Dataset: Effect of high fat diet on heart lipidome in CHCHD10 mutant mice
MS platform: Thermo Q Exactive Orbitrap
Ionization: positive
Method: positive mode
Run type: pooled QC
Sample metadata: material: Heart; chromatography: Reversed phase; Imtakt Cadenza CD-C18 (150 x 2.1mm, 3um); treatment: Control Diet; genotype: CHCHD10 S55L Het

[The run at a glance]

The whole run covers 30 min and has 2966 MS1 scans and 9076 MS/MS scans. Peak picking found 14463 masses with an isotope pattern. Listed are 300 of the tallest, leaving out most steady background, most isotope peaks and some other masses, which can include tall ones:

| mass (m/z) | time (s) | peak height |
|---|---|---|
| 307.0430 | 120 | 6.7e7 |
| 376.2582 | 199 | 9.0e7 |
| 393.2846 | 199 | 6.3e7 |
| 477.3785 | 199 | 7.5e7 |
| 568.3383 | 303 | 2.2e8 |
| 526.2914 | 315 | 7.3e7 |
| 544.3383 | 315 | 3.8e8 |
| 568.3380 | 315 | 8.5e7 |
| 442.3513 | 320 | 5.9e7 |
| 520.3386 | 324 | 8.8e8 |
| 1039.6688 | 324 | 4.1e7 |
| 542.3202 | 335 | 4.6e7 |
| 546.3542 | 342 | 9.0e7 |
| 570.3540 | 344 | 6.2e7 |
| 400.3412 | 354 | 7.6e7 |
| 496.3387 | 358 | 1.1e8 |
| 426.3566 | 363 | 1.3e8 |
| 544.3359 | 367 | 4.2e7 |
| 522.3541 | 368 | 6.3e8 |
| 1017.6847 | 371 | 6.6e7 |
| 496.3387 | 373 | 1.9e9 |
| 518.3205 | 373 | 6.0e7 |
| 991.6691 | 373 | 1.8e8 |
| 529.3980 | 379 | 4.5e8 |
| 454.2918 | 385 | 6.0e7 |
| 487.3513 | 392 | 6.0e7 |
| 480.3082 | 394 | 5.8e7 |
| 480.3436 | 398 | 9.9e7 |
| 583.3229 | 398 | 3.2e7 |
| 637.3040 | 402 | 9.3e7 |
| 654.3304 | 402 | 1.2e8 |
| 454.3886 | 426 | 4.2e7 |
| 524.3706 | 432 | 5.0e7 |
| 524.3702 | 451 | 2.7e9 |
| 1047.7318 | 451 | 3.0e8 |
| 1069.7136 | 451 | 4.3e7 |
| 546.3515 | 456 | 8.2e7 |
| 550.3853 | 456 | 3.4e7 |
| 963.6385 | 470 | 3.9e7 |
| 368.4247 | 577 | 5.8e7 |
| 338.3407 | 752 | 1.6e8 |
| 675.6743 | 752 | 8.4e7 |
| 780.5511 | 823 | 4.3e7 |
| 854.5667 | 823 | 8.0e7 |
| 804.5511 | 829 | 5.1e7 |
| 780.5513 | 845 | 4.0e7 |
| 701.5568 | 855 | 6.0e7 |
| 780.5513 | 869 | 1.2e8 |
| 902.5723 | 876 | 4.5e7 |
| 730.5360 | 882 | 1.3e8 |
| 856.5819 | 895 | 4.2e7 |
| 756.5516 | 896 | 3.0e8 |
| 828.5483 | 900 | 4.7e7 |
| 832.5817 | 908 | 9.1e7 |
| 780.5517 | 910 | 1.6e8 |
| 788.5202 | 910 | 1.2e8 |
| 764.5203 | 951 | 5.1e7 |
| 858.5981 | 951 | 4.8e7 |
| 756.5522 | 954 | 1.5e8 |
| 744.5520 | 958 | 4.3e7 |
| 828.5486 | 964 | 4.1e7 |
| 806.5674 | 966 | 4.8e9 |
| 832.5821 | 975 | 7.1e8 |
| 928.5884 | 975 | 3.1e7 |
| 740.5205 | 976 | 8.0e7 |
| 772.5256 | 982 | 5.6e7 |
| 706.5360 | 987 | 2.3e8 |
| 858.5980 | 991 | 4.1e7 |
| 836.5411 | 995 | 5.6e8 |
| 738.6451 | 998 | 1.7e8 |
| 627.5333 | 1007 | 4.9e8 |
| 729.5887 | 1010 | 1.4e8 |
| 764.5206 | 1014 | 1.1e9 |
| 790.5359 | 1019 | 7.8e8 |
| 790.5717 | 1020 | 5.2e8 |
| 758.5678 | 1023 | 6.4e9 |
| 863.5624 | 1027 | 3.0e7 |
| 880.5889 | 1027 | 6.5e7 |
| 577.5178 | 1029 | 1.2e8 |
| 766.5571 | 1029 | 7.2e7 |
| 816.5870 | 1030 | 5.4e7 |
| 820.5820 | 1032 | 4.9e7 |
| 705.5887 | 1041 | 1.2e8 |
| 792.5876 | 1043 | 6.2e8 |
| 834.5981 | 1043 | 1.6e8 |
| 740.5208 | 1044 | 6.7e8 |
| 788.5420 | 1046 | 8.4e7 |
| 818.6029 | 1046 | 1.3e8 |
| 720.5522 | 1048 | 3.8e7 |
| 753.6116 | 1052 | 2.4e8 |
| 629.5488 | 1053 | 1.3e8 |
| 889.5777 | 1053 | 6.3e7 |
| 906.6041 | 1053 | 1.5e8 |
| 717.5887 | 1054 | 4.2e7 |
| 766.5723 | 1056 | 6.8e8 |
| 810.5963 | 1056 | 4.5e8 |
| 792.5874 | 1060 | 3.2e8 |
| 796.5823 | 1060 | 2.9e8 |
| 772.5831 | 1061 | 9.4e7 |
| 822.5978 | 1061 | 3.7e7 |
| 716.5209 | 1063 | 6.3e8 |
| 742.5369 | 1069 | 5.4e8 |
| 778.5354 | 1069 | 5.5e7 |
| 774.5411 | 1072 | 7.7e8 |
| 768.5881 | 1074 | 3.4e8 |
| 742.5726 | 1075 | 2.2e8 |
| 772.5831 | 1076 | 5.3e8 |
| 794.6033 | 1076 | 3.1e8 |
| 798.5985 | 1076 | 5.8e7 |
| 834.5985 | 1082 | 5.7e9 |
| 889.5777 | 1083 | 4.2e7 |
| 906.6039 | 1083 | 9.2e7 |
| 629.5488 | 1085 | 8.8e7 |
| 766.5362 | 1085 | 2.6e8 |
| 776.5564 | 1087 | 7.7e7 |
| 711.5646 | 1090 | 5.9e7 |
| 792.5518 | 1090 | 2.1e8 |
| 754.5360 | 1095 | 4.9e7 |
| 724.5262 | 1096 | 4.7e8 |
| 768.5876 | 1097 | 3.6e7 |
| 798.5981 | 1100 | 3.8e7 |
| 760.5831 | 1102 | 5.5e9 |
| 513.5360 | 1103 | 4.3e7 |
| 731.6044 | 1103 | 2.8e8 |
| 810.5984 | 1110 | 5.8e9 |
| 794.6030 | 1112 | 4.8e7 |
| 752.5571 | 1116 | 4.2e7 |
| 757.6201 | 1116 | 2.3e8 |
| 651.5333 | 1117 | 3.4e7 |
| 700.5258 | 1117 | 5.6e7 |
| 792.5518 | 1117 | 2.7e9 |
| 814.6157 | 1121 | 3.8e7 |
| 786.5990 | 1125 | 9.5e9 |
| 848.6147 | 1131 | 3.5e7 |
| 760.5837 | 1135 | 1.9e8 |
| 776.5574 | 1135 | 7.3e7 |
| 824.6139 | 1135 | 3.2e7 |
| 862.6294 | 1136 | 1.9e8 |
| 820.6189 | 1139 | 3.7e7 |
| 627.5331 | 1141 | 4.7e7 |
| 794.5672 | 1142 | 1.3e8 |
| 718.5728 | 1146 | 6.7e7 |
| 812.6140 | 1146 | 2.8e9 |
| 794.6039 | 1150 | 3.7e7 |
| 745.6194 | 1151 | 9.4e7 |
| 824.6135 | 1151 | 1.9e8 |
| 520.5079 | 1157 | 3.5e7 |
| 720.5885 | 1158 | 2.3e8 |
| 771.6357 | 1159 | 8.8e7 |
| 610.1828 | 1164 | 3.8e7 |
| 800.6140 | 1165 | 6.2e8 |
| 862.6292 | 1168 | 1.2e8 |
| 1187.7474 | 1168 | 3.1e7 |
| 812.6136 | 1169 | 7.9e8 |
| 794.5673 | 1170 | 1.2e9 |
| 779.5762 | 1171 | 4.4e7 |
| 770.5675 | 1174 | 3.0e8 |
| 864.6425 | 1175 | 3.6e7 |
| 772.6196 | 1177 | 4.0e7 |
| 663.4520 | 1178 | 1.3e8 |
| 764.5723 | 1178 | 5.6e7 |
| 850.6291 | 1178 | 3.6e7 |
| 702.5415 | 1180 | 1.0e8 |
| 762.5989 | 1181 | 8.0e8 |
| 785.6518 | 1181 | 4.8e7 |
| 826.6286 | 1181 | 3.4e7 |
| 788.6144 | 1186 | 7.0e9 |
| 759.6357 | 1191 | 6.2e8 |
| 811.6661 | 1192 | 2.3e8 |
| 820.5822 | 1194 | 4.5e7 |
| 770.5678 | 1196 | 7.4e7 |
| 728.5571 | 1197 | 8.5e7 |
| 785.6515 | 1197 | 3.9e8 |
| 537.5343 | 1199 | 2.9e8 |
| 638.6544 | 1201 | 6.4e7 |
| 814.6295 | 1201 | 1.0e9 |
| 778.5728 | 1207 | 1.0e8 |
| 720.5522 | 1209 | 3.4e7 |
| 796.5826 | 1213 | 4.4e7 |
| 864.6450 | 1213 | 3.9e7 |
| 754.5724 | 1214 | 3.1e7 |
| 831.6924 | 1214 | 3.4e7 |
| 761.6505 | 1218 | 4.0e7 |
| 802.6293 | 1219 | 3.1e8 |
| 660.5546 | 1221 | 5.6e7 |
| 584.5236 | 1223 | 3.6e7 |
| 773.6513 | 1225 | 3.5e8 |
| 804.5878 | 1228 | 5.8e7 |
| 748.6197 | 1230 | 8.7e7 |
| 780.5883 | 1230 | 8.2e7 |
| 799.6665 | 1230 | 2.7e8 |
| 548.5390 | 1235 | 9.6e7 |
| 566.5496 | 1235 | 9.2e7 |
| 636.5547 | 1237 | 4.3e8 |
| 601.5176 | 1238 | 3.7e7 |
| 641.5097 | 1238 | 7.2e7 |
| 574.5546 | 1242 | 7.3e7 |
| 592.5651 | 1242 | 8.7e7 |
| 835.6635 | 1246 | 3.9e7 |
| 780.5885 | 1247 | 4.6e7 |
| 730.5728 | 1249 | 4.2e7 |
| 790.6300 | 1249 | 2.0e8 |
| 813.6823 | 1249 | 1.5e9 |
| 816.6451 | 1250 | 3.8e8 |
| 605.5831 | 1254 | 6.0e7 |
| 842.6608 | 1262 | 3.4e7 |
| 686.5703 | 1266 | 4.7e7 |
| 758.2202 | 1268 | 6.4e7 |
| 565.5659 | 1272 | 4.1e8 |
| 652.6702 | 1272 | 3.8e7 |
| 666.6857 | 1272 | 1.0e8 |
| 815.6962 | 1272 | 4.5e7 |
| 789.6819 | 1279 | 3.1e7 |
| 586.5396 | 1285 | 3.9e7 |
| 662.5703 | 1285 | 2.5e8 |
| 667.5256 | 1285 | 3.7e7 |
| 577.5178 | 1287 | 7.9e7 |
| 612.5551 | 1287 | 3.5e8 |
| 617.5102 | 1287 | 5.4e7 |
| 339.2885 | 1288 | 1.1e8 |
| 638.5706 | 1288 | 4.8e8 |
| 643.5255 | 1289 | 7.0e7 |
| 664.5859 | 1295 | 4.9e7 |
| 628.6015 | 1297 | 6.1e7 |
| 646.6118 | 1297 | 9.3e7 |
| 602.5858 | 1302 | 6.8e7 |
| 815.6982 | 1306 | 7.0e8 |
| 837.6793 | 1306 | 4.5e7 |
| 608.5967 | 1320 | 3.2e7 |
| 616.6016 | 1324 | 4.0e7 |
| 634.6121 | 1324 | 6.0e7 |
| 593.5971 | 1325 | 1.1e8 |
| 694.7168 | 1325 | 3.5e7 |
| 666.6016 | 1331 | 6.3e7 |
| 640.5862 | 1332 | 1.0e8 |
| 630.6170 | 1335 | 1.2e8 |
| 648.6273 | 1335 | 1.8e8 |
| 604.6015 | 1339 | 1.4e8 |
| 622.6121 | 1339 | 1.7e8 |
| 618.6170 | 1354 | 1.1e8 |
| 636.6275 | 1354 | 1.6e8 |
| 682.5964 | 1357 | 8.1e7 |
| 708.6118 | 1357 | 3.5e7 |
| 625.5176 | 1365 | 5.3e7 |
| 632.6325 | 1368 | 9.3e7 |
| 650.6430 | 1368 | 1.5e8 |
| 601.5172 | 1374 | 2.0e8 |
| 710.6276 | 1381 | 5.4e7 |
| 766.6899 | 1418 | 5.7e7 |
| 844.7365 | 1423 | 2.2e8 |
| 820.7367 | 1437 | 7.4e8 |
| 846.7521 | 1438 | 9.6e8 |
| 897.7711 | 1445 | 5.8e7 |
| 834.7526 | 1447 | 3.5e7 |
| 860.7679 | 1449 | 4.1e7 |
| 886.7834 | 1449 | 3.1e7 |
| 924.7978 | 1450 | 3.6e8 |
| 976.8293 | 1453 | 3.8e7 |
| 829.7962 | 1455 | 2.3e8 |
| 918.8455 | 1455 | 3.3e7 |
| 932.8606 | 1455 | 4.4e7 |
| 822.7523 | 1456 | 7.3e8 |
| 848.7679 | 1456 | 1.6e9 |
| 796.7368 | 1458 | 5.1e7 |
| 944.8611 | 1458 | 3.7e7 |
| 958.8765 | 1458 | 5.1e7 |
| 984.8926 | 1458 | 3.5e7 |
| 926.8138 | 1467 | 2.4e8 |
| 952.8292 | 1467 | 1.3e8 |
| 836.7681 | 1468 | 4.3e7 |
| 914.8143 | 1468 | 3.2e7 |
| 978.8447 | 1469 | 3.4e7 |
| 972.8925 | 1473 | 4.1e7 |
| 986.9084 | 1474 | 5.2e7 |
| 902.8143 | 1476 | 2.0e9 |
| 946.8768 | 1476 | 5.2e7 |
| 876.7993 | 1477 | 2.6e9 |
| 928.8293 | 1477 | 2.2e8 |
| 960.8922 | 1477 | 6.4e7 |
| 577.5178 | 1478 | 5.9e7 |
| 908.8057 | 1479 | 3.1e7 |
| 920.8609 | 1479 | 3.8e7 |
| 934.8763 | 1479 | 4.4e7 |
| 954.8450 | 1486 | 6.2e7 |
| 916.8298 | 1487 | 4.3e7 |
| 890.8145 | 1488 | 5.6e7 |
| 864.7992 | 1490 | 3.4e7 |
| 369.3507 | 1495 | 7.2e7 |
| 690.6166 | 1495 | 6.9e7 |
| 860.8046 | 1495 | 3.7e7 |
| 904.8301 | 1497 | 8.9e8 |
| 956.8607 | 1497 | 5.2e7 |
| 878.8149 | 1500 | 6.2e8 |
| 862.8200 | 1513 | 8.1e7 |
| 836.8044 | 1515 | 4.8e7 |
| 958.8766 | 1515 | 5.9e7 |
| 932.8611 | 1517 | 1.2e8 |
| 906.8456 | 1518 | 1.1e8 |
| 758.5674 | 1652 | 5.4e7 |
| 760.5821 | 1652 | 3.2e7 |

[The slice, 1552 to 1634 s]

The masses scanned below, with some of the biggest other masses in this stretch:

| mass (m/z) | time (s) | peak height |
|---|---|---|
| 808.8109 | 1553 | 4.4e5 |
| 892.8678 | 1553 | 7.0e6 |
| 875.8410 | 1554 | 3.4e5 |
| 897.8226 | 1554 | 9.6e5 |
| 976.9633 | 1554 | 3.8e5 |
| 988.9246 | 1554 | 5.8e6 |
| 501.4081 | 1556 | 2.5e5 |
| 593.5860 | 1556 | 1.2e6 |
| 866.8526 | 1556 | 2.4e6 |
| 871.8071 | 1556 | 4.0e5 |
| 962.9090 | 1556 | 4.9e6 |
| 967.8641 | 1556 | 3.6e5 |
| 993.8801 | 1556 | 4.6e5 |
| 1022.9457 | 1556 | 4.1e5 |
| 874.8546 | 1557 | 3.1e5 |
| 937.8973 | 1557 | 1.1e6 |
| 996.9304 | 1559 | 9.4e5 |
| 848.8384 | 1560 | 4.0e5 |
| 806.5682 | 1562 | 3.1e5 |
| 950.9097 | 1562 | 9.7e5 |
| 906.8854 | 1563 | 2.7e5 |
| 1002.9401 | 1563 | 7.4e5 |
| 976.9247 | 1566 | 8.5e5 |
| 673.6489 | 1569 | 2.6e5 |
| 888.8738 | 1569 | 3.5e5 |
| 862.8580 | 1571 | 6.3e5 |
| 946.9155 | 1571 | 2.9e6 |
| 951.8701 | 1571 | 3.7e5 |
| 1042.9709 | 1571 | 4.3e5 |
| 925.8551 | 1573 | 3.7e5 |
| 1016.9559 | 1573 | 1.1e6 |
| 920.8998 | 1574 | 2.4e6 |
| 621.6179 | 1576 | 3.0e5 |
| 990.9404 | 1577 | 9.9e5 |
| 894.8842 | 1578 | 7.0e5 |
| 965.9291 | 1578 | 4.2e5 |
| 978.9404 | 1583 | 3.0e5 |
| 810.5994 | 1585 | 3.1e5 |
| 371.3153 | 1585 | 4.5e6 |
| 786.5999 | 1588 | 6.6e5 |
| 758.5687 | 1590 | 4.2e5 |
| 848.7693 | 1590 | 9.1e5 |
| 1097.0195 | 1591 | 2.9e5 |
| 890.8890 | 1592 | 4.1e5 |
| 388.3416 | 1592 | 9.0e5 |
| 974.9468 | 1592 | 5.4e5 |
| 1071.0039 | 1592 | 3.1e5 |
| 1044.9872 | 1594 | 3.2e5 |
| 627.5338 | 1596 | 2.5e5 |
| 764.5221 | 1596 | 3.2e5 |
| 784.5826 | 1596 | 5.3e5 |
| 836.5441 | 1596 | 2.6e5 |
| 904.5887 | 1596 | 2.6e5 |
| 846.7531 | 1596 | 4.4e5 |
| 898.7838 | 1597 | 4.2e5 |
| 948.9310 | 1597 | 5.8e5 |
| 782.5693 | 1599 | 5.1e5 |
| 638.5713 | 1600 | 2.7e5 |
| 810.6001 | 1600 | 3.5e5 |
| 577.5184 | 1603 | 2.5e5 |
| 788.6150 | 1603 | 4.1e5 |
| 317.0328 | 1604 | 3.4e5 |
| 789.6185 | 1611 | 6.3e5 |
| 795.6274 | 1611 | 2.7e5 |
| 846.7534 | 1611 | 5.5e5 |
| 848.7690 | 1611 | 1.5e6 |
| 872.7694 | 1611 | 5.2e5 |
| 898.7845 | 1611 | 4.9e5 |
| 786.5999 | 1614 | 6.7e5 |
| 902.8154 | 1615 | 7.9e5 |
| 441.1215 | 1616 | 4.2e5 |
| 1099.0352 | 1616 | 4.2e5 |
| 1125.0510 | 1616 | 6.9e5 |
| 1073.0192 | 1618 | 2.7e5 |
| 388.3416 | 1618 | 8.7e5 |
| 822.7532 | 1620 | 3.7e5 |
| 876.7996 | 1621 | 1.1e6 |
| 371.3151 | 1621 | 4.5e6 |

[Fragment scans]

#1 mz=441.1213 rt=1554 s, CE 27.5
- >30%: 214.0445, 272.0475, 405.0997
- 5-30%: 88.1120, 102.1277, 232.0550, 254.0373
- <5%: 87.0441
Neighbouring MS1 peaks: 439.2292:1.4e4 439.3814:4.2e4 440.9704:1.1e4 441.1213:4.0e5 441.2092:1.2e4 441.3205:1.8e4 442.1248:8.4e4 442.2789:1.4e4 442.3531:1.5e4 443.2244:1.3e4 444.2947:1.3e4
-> Neutral losses: 2 H2O to 405.0997. Low-mass fragments fit 102.1277 C6H16N+, 88.1120 C5H14N+.

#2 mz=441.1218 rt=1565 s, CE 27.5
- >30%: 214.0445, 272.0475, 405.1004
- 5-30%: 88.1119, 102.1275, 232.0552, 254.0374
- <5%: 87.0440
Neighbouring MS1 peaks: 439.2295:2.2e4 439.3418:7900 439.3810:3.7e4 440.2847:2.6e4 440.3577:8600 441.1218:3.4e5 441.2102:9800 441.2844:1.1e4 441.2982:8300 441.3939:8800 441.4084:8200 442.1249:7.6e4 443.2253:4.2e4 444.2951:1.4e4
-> Neutral losses: 2 H2O to 405.1004. Low-mass fragments fit 102.1275 C6H16N+, 88.1119 C5H14N+.

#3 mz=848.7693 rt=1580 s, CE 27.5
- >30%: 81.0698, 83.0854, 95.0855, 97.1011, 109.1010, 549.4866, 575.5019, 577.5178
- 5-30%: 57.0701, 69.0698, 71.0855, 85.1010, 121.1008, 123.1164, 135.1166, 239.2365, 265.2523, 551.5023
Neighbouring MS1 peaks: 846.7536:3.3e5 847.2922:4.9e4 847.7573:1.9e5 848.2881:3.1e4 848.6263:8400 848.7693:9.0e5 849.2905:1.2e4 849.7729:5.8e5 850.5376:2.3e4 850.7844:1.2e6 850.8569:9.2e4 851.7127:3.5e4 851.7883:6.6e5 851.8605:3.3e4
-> triacylglycerol; TG 50:2; C53H98O6; [M+NH4]+.
Fragment ions:
  57.0701 = C4H9+
  69.0698 = C5H9+
  71.0855 = C5H11+
  81.0698 = C6H9+
  83.0854 = C6H11+
  85.1010 = C6H13+
  95.0855 = C7H11+
  97.1011 = C7H13+
  109.1010 = C8H13+
  121.1008 = C9H13+
  123.1164 = C9H15+
  135.1166 = C10H15+
  239.2365 = C16H31O+
  265.2523 = C18H33O+
  549.4866 = C35H65O4+
  551.5023 = C35H67O4+
  575.5019 = C37H67O4+
  577.5178 = C37H69O4+

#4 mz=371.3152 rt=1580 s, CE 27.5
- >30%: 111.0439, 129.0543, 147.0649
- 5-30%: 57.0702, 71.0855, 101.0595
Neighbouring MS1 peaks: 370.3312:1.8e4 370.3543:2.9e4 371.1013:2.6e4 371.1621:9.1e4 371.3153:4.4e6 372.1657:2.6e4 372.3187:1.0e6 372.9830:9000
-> [M+H]+ of Di(2-ethylhexyl) adipate (C22H42O4); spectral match. CCCCC(CC)COC(=O)CCCCC(=O)OCC(CC)CCCC A positional isomer or stereoisomer could give the same spectrum.
Fragment ions:
  57.0702 = C4H9+ (*CCCC)
  71.0855 = C5H11+
  101.0595 = C5H9O2+
  111.0439 = C6H7O2+
  129.0543 = C6H9O3+
  147.0649 = C6H11O4+

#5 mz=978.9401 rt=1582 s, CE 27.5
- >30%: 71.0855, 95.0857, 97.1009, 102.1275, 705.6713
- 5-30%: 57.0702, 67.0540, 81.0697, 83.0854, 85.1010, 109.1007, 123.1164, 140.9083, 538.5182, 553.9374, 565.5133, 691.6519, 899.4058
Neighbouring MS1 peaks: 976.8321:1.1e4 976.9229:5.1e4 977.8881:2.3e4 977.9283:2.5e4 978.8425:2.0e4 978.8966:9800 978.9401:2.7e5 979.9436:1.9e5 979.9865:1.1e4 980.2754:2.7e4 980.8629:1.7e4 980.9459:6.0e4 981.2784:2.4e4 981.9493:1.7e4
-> Best ion formula, uncertain: C62H124NO6+. Confidence 0.80. Likely class: Glycerolipids.
Fragment ions:
  57.0702 = C4H9+
  67.0540 = C5H7+
  71.0855 = C5H11+
  81.0697 = C6H9+
  83.0854 = C6H11+
  85.1010 = C6H13+
  95.0857 = C7H11+
  97.1009 = C7H13+
  109.1007 = C8H13+
  123.1164 = C9H15+
  538.5182 = C34H68NO3+

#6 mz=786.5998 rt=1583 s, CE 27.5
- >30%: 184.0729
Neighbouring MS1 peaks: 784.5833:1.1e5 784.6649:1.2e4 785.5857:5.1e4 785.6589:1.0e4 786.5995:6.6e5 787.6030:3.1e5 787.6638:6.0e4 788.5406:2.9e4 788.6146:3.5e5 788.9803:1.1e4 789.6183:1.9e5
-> The ion is C44H85NO8P+. Confidence 1.00.

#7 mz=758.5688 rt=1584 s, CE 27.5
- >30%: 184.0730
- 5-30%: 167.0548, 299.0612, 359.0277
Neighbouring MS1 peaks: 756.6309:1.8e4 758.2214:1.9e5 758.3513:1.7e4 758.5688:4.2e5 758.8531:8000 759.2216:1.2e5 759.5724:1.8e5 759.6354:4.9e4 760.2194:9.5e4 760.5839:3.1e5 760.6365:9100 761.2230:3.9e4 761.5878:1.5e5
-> Lipid: PC 34:2 (C42H80NO8P, [M+H]+).

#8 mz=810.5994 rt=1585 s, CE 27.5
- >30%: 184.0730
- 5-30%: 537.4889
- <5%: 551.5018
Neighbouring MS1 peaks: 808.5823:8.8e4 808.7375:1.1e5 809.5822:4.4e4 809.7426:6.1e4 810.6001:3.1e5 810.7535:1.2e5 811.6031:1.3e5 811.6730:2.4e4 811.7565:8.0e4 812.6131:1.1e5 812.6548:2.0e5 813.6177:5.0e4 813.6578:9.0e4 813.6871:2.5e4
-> Likely formula C46H84NO8P ([M+H]+, ion C46H85NO8P+). Confidence 0.96.
Fragment ions:
  551.5018 = C35H67O4+

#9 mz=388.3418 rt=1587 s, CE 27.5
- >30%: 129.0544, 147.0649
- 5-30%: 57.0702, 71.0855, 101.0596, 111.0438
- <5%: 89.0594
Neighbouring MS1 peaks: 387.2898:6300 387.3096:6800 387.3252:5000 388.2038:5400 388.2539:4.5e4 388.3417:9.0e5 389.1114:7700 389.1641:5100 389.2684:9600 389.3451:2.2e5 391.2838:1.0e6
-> The ion is C22H46NO4+. Confidence 1.00.
Fragment ions:
  57.0702 = C4H9+
  71.0855 = C5H11+
  101.0596 = C5H9O2+
  111.0438 = C6H7O2+
  129.0544 = C6H9O3+
  147.0649 = C6H11O4+

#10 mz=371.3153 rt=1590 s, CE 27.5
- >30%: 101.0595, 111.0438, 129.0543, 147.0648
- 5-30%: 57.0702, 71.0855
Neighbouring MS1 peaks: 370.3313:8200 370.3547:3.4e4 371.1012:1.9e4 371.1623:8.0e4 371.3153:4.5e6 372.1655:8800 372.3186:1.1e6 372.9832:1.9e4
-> [M+H]+, C22H42O4, CCCCC(CC)COC(=O)CCCCC(=O)OCC(CC)CCCC, Di(2-ethylhexyl) adipate [level 2].
Fragment ions:
  57.0702 = C4H9+ (*CCCC)
  71.0855 = C5H11+
  101.0595 = C5H9O2+
  111.0438 = C6H7O2+
  129.0543 = C6H9O3+
  147.0648 = C6H11O4+

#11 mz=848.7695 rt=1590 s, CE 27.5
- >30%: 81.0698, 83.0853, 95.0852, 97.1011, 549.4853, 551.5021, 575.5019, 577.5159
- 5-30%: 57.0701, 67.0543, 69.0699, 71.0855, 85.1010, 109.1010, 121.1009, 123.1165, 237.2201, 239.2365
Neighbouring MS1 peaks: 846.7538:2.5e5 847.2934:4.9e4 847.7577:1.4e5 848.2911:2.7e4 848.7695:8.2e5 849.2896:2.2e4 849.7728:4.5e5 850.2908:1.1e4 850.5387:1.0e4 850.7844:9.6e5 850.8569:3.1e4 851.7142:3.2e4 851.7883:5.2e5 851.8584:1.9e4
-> Lipid: TG 50:2 (C53H98O6, [M+NH4]+).
Fragment ions:
  57.0701 = C4H9+
  67.0543 = C5H7+
  69.0699 = C5H9+
  71.0855 = C5H11+
  81.0698 = C6H9+
  83.0853 = C6H11+
  85.1010 = C6H13+
  95.0852 = C7H11+
  97.1011 = C7H13+
  109.1010 = C8H13+
  121.1009 = C9H13+
  123.1165 = C9H15+
  237.2201 = C16H29O+
  239.2365 = C16H31O+
  549.4853 = C35H65O4+
  551.5021 = C35H67O4+
  575.5019 = C37H67O4+
  577.5159 = C37H69O4+

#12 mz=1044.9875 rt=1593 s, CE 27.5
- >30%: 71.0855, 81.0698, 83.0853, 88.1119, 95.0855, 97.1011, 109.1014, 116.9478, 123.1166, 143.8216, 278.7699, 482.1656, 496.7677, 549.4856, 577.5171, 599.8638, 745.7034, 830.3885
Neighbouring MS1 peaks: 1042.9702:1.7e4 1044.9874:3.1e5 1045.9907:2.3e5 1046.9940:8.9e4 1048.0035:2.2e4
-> The ion is C67H130NO6+. Confidence 1.00. Likely class: Glycerolipids.
Fragment ions:
  71.0855 = C5H11+
  81.0698 = C6H9+
  83.0853 = C6H11+
  95.0855 = C7H11+
  97.1011 = C7H13+
  109.1014 = C8H13+
  123.1166 = C9H15+
  577.5171 = C37H69O4+
  745.7034 = C49H93O4+

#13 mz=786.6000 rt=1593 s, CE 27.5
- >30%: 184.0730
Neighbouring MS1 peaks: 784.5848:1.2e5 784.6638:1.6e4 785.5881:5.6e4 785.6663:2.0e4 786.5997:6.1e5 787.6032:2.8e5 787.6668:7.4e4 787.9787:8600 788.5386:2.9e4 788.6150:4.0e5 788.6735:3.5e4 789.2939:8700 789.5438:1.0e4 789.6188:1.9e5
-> The ion is C44H85NO8P+. Confidence 1.00.

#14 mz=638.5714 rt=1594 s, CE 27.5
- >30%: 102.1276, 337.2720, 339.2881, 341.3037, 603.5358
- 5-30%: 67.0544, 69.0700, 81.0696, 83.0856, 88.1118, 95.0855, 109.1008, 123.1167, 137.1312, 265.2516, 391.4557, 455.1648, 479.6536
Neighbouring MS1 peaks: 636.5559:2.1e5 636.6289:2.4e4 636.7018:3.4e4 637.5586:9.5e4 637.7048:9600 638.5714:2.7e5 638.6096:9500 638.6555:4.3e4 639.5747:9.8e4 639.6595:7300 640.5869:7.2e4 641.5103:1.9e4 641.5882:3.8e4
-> The ion is C39H76NO5+. Confidence 0.99.
Fragment ions:
  67.0544 = C5H7+
  69.0700 = C5H9+
  81.0696 = C6H9+
  83.0856 = C6H11+
  95.0855 = C7H11+
  109.1008 = C8H13+
  123.1167 = C9H15+
  265.2516 = C18H33O+
  337.2720 = C21H37O3+
  339.2881 = C21H39O3+
  341.3037 = C21H41O3+
  603.5358 = C39H71O4+ (loss of H2O + NH3)

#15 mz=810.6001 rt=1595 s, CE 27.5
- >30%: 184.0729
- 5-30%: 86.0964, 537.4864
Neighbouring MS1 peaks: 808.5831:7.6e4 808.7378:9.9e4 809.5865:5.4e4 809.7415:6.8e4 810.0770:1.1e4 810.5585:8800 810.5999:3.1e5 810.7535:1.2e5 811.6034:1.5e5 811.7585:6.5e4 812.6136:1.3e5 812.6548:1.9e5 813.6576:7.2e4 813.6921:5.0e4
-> phosphatidylcholine; PC 38:4; C46H84NO8P; [M+H]+.
Fragment ions:
  86.0964 = C5H12N+
  537.4864 = C34H65O4+

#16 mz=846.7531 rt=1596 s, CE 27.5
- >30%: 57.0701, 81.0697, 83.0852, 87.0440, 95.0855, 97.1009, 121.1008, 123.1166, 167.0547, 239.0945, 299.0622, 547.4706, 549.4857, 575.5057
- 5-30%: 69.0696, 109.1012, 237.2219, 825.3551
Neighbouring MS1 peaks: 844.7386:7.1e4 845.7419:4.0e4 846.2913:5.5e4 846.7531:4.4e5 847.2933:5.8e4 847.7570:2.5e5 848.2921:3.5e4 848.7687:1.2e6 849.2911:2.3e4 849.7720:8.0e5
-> Best ion formula, uncertain: C53H100NO6+. Confidence 0.89.
Fragment ions:
  57.0701 = C4H9+
  69.0696 = C5H9+
  81.0697 = C6H9+
  83.0852 = C6H11+
  87.0440 = C4H7O2+
  95.0855 = C7H11+
  97.1009 = C7H13+
  109.1012 = C8H13+
  121.1008 = C9H13+
  123.1166 = C9H15+
  167.0547 = C5H11O6+
  547.4706 = C35H63O4+
  549.4857 = C35H65O4+

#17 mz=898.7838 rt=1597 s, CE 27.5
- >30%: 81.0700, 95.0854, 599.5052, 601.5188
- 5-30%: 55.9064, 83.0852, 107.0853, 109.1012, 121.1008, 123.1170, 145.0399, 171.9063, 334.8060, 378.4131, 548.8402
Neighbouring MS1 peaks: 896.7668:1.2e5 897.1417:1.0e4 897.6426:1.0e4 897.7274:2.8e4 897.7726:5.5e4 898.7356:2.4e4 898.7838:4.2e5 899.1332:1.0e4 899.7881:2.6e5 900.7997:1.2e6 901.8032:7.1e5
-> Likely formula C57H100O6 ([M+NH4]+, ion C57H104NO6+). Confidence 0.94.
Fragment ions:
  81.0700 = C6H9+
  83.0852 = C6H11+
  95.0854 = C7H11+
  107.0853 = C8H11+
  109.1012 = C8H13+
  121.1008 = C9H13+
  123.1170 = C9H15+
  601.5188 = C39H69O4+

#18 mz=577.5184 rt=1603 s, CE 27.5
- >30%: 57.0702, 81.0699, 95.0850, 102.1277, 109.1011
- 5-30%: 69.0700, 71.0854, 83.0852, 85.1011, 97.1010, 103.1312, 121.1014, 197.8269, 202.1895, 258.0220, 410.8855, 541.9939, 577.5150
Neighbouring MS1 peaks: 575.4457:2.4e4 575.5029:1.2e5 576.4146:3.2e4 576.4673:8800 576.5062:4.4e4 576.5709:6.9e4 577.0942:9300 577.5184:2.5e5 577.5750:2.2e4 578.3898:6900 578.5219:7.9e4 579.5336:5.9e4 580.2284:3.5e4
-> Best ion formula, uncertain: C37H69O4+. Confidence 0.88.
Fragment ions:
  57.0702 = C4H9+
  69.0700 = C5H9+
  71.0854 = C5H11+
  81.0699 = C6H9+
  83.0852 = C6H11+
  85.1011 = C6H13+
  95.0850 = C7H11+
  97.1010 = C7H13+
  109.1011 = C8H13+
  121.1014 = C9H13+
  577.5150 = C37H69O4+ precursor

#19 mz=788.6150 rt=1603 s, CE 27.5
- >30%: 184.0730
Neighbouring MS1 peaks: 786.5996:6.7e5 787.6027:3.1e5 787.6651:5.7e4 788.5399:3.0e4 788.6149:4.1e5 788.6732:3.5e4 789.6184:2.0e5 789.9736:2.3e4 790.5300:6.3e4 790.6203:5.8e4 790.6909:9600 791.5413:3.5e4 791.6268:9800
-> [M+H]+ of PC 36:1, C44H86NO8P (rule-based lipid annotation).

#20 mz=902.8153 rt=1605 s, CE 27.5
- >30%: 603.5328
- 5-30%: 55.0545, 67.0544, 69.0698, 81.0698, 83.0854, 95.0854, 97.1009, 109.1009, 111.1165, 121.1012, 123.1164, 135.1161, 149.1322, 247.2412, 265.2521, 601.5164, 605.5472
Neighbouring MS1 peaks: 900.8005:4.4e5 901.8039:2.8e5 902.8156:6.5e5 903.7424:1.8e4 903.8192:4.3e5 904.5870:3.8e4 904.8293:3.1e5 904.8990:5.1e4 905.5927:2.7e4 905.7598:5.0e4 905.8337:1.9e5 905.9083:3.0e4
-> Lipid: TG 54:3 (C57H104O6, [M+NH4]+).
Fragment ions:
  55.0545 = C4H7+
  67.0544 = C5H7+
  69.0698 = C5H9+
  81.0698 = C6H9+
  83.0854 = C6H11+
  95.0854 = C7H11+
  97.1009 = C7H13+
  109.1009 = C8H13+
  111.1165 = C8H15+
  121.1012 = C9H13+
  123.1164 = C9H15+
  135.1161 = C10H15+
  149.1322 = C11H17+
  247.2412 = C18H31+
  265.2521 = C18H33O+
  601.5164 = C39H69O4+
  603.5328 = C39H71O4+
  605.5472 = C39H73O4+

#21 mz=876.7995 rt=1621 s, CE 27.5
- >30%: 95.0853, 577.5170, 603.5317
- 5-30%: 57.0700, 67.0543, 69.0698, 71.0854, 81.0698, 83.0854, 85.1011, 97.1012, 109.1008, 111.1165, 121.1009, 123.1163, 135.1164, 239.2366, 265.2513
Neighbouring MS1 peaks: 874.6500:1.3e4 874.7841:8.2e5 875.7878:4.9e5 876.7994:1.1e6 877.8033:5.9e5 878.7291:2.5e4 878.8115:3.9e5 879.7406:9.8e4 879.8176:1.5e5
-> triacylglycerol; TG 52:2; C55H102O6; [M+NH4]+.
Fragment ions:
  57.0700 = C4H9+
  67.0543 = C5H7+
  69.0698 = C5H9+
  71.0854 = C5H11+
  81.0698 = C6H9+
  83.0854 = C6H11+
  85.1011 = C6H13+
  95.0853 = C7H11+
  97.1012 = C7H13+
  109.1008 = C8H13+
  111.1165 = C8H15+
  121.1009 = C9H13+
  123.1163 = C9H15+
  135.1164 = C10H15+
  239.2366 = C16H31O+
  265.2513 = C18H33O+
  577.5170 = C37H69O4+
  603.5317 = C39H71O4+

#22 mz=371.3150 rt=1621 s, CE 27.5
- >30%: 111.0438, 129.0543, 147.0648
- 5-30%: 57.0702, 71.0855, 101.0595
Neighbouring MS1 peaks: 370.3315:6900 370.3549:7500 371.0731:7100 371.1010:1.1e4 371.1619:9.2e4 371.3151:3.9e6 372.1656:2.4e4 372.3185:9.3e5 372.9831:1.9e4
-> Neutral formula C22H42O4 ([M+H]+); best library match Di(2-ethylhexyl) adipate, SMILES C(=O)(CCCCC(=O)OCC(CC)CCCC)OCC(CC)CCCC.
Fragment ions:
  57.0702 = C4H9+ (*CCCC)
  71.0855 = C5H11+
  101.0595 = C5H9O2+
  111.0438 = C6H7O2+
  129.0543 = C6H9O3+
  147.0648 = C6H11O4+

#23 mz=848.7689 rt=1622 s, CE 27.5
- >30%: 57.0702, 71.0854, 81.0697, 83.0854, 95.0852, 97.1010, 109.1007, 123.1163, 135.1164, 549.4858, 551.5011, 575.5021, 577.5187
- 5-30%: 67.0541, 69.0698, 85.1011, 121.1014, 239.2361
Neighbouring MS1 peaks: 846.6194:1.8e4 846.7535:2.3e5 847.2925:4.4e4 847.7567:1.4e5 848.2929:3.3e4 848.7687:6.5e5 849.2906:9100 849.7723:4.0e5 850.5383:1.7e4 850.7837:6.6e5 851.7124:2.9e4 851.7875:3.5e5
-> triacylglycerol; TG 50:2; C53H98O6; [M+NH4]+. Only the total of carbons and double bonds is known.
Fragment ions:
  57.0702 = C4H9+
  67.0541 = C5H7+
  69.0698 = C5H9+
  71.0854 = C5H11+
  81.0697 = C6H9+
  83.0854 = C6H11+
  85.1011 = C6H13+
  95.0852 = C7H11+
  97.1010 = C7H13+
  109.1007 = C8H13+
  121.1014 = C9H13+
  123.1163 = C9H15+
  135.1164 = C10H15+
  239.2361 = C16H31O+
  549.4858 = C35H65O4+
  551.5011 = C35H67O4+
  575.5021 = C37H67O4+
  577.5187 = C37H69O4+

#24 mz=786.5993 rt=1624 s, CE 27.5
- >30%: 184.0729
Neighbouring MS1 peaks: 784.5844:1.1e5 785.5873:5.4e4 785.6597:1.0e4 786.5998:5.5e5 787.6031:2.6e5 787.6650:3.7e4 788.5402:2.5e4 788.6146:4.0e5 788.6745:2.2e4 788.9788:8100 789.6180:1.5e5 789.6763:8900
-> The ion is C44H85NO8P+. Confidence 1.00. Likely class: Glycerophospholipids.

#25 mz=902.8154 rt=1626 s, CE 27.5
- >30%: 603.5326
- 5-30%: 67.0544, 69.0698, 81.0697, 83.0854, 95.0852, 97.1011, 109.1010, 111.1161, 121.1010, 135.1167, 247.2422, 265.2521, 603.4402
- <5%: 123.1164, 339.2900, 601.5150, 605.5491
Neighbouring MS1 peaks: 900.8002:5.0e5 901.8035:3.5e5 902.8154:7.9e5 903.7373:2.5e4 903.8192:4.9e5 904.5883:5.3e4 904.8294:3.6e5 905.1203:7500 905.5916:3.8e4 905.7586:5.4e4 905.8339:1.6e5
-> [M+NH4]+ of TG 54:3, C57H104O6 (rule-based lipid annotation). Sum composition; the individual chains are not resolved.
Fragment ions:
  67.0544 = C5H7+
  69.0698 = C5H9+
  81.0697 = C6H9+
  83.0854 = C6H11+
  95.0852 = C7H11+
  97.1011 = C7H13+
  109.1010 = C8H13+
  111.1161 = C8H15+
  121.1010 = C9H13+
  123.1164 = C9H15+
  135.1167 = C10H15+
  247.2422 = C18H31+
  265.2521 = C18H33O+
  339.2900 = C21H39O3+
  603.5326 = C39H71O4+
  605.5491 = C39H73O4+

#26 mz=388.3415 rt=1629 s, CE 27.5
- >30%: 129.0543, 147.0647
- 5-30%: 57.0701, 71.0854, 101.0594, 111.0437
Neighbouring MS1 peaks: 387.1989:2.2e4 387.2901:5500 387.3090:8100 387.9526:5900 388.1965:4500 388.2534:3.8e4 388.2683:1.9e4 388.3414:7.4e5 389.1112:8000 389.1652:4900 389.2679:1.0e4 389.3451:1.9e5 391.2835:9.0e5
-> The ion is C22H46NO4+. Confidence 1.00.
Fragment ions:
  57.0701 = C4H9+
  71.0854 = C5H11+
  101.0594 = C5H9O2+
  111.0437 = C6H7O2+
  129.0543 = C6H9O3+
  147.0647 = C6H11O4+

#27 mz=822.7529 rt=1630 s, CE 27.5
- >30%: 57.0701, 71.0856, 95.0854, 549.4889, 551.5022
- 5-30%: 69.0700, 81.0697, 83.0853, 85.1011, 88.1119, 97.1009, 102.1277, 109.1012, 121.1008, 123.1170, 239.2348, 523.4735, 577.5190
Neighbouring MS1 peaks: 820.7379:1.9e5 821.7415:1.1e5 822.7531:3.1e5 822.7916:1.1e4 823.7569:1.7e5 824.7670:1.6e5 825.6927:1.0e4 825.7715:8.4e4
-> The ion is C51H100NO6+. Confidence 1.00.
Fragment ions:
  57.0701 = C4H9+
  69.0700 = C5H9+
  71.0856 = C5H11+
  81.0697 = C6H9+
  83.0853 = C6H11+
  85.1011 = C6H13+
  95.0854 = C7H11+
  97.1009 = C7H13+
  109.1012 = C8H13+
  121.1008 = C9H13+
  123.1170 = C9H15+
  549.4889 = C35H65O4+
  551.5022 = C35H67O4+
  577.5190 = C37H69O4+

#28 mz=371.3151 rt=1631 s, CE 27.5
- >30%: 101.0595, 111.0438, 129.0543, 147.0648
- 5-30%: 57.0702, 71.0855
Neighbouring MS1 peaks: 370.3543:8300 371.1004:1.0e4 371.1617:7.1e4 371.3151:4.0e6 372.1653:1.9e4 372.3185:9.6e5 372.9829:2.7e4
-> [M+H]+ of Di(2-ethylhexyl) adipate (C22H42O4); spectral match. CCCCC(CC)COC(=O)CCCCC(=O)OCC(CC)CCCC.
Fragment ions:
  57.0702 = C4H9+ (*CCCC)
  71.0855 = C5H11+
  101.0595 = C5H9O2+
  111.0438 = C6H7O2+
  129.0543 = C6H9O3+
  147.0648 = C6H11O4+

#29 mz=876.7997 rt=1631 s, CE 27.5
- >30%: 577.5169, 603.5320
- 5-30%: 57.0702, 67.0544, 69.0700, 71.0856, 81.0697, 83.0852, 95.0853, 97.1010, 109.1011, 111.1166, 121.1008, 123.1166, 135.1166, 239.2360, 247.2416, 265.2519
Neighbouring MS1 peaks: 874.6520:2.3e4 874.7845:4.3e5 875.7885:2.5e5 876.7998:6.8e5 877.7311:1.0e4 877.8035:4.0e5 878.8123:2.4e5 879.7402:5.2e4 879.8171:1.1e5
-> Lipid: TG 52:2 (C55H102O6, [M+NH4]+).
Fragment ions:
  57.0702 = C4H9+
  67.0544 = C5H7+
  69.0700 = C5H9+
  71.0856 = C5H11+
  81.0697 = C6H9+
  83.0852 = C6H11+
  95.0853 = C7H11+
  97.1010 = C7H13+
  109.1011 = C8H13+
  111.1166 = C8H15+
  121.1008 = C9H13+
  123.1166 = C9H15+
  135.1166 = C10H15+
  239.2360 = C16H31O+
  247.2416 = C18H31+
  265.2519 = C18H33O+
  577.5169 = C37H69O4+
  603.5320 = C39H71O4+

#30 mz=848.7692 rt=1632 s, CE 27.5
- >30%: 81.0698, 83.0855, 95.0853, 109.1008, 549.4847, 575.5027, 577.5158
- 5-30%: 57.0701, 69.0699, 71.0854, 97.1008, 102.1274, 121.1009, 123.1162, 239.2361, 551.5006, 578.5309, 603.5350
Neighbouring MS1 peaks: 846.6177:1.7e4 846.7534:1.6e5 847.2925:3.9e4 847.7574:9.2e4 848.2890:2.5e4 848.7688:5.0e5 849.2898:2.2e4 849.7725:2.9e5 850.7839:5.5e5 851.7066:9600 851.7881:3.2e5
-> [M+NH4]+ of TG 50:2, C53H98O6 (rule-based lipid annotation). Sum composition; the individual chains are not resolved.
Fragment ions:
  57.0701 = C4H9+
  69.0699 = C5H9+
  71.0854 = C5H11+
  81.0698 = C6H9+
  83.0855 = C6H11+
  95.0853 = C7H11+
  97.1008 = C7H13+
  102.1274 = C6H16N+
  109.1008 = C8H13+
  121.1009 = C9H13+
  123.1162 = C9H15+
  239.2361 = C16H31O+
  551.5006 = C35H67O4+
  575.5027 = C37H67O4+
  603.5350 = C39H71O4+

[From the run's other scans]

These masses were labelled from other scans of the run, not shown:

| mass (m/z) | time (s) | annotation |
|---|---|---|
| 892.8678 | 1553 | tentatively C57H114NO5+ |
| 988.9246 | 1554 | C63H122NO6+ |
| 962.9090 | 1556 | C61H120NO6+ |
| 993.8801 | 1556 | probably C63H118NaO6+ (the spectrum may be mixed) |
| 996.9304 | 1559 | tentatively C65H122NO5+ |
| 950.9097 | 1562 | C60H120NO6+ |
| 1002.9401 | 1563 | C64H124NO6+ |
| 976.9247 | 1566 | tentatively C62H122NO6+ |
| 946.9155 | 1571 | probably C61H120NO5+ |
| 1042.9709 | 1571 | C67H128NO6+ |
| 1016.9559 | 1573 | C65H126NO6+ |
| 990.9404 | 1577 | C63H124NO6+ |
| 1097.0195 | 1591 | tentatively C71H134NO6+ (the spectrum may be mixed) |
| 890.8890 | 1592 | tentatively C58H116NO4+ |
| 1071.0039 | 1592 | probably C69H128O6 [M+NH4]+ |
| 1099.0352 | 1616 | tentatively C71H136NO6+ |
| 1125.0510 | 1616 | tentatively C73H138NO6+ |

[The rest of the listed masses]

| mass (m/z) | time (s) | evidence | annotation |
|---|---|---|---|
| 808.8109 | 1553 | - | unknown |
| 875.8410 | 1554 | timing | probably [M+H]+ of the molecule that gives 892.8678 (tentatively C57H110O5) |
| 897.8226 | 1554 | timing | probably [M+Na]+ of the molecule that gives 892.8678 (tentatively C57H110O5) |
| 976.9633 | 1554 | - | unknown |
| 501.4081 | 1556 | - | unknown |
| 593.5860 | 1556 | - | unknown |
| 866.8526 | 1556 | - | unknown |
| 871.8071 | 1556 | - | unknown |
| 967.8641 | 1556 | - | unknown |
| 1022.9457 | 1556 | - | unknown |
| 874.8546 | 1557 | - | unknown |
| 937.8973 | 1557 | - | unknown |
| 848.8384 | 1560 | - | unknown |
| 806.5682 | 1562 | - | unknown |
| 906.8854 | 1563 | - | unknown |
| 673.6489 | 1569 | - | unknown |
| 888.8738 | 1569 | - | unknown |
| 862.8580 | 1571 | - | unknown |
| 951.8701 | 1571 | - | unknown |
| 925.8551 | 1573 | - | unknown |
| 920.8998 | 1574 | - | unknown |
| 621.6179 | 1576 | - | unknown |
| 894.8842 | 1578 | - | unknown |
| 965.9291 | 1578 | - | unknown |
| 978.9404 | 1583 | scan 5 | tentatively C62H124NO6+ |
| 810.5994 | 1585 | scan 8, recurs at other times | probably C46H84NO8P [M+H]+ (perhaps background, or a peak's tail) |
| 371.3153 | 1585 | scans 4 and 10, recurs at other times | putatively Di(2-ethylhexyl) adipate, C22H42O4 [M+H]+, usually a lab contaminant (perhaps background, or a peak's tail) |
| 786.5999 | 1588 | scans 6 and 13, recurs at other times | C44H85NO8P+ (perhaps background, or a peak's tail) |
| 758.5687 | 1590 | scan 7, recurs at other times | PC 34:2, C42H80NO8P [M+H]+ (perhaps background, or a peak's tail) |
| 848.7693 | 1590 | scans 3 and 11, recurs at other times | TG 50:2, C53H98O6 [M+NH4]+ (perhaps background, or a peak's tail) |
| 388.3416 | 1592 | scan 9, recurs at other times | C22H46NO4+ (perhaps background, or a peak's tail) |
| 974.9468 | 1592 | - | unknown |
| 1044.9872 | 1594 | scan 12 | C67H130NO6+ |
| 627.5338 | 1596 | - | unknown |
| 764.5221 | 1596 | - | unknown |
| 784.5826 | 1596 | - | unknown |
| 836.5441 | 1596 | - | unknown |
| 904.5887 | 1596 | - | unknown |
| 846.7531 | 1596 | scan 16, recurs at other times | tentatively C53H100NO6+ (perhaps background, or a peak's tail) |
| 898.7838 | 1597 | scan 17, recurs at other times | probably C57H100O6 [M+NH4]+ (perhaps background, or a peak's tail) |
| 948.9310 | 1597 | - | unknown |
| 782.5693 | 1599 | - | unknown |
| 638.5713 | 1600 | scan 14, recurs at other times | C39H76NO5+ (perhaps background, or a peak's tail) |
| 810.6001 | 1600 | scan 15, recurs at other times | PC 38:4, C46H84NO8P [M+H]+ (perhaps background, or a peak's tail) |
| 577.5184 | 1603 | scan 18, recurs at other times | tentatively C37H69O4+ (perhaps background, or a peak's tail) |
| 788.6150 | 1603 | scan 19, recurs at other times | PC 36:1, C44H86NO8P [M+H]+ (perhaps background, or a peak's tail) |
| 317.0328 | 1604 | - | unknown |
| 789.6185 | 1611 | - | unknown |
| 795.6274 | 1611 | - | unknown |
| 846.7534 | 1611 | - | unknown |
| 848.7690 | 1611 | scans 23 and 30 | TG 50:2, C53H98O6 [M+NH4]+ |
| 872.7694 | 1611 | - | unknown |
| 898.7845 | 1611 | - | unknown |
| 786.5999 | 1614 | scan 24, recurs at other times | C44H85NO8P+ (perhaps background, or a peak's tail) |
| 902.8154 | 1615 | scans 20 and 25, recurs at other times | TG 54:3, C57H104O6 [M+NH4]+ (perhaps background, or a peak's tail) |
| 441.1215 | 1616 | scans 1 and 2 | unknown |
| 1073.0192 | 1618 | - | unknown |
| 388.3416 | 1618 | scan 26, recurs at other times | C22H46NO4+ (perhaps background, or a peak's tail) |
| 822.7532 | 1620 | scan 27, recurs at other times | C51H100NO6+ (perhaps background, or a peak's tail) |
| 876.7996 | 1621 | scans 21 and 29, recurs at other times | TG 52:2, C55H102O6 [M+NH4]+ (perhaps background, or a peak's tail) |
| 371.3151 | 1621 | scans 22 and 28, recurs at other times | putatively Di(2-ethylhexyl) adipate, C22H42O4 [M+H]+, usually a lab contaminant (perhaps background, or a peak's tail) |

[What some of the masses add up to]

- At 1553 s, 3 masses probably come from one molecule, C57H110O5: 892.8678 [M+NH4]+, 875.8410 [M+H]+ and 897.8226 [M+Na]+.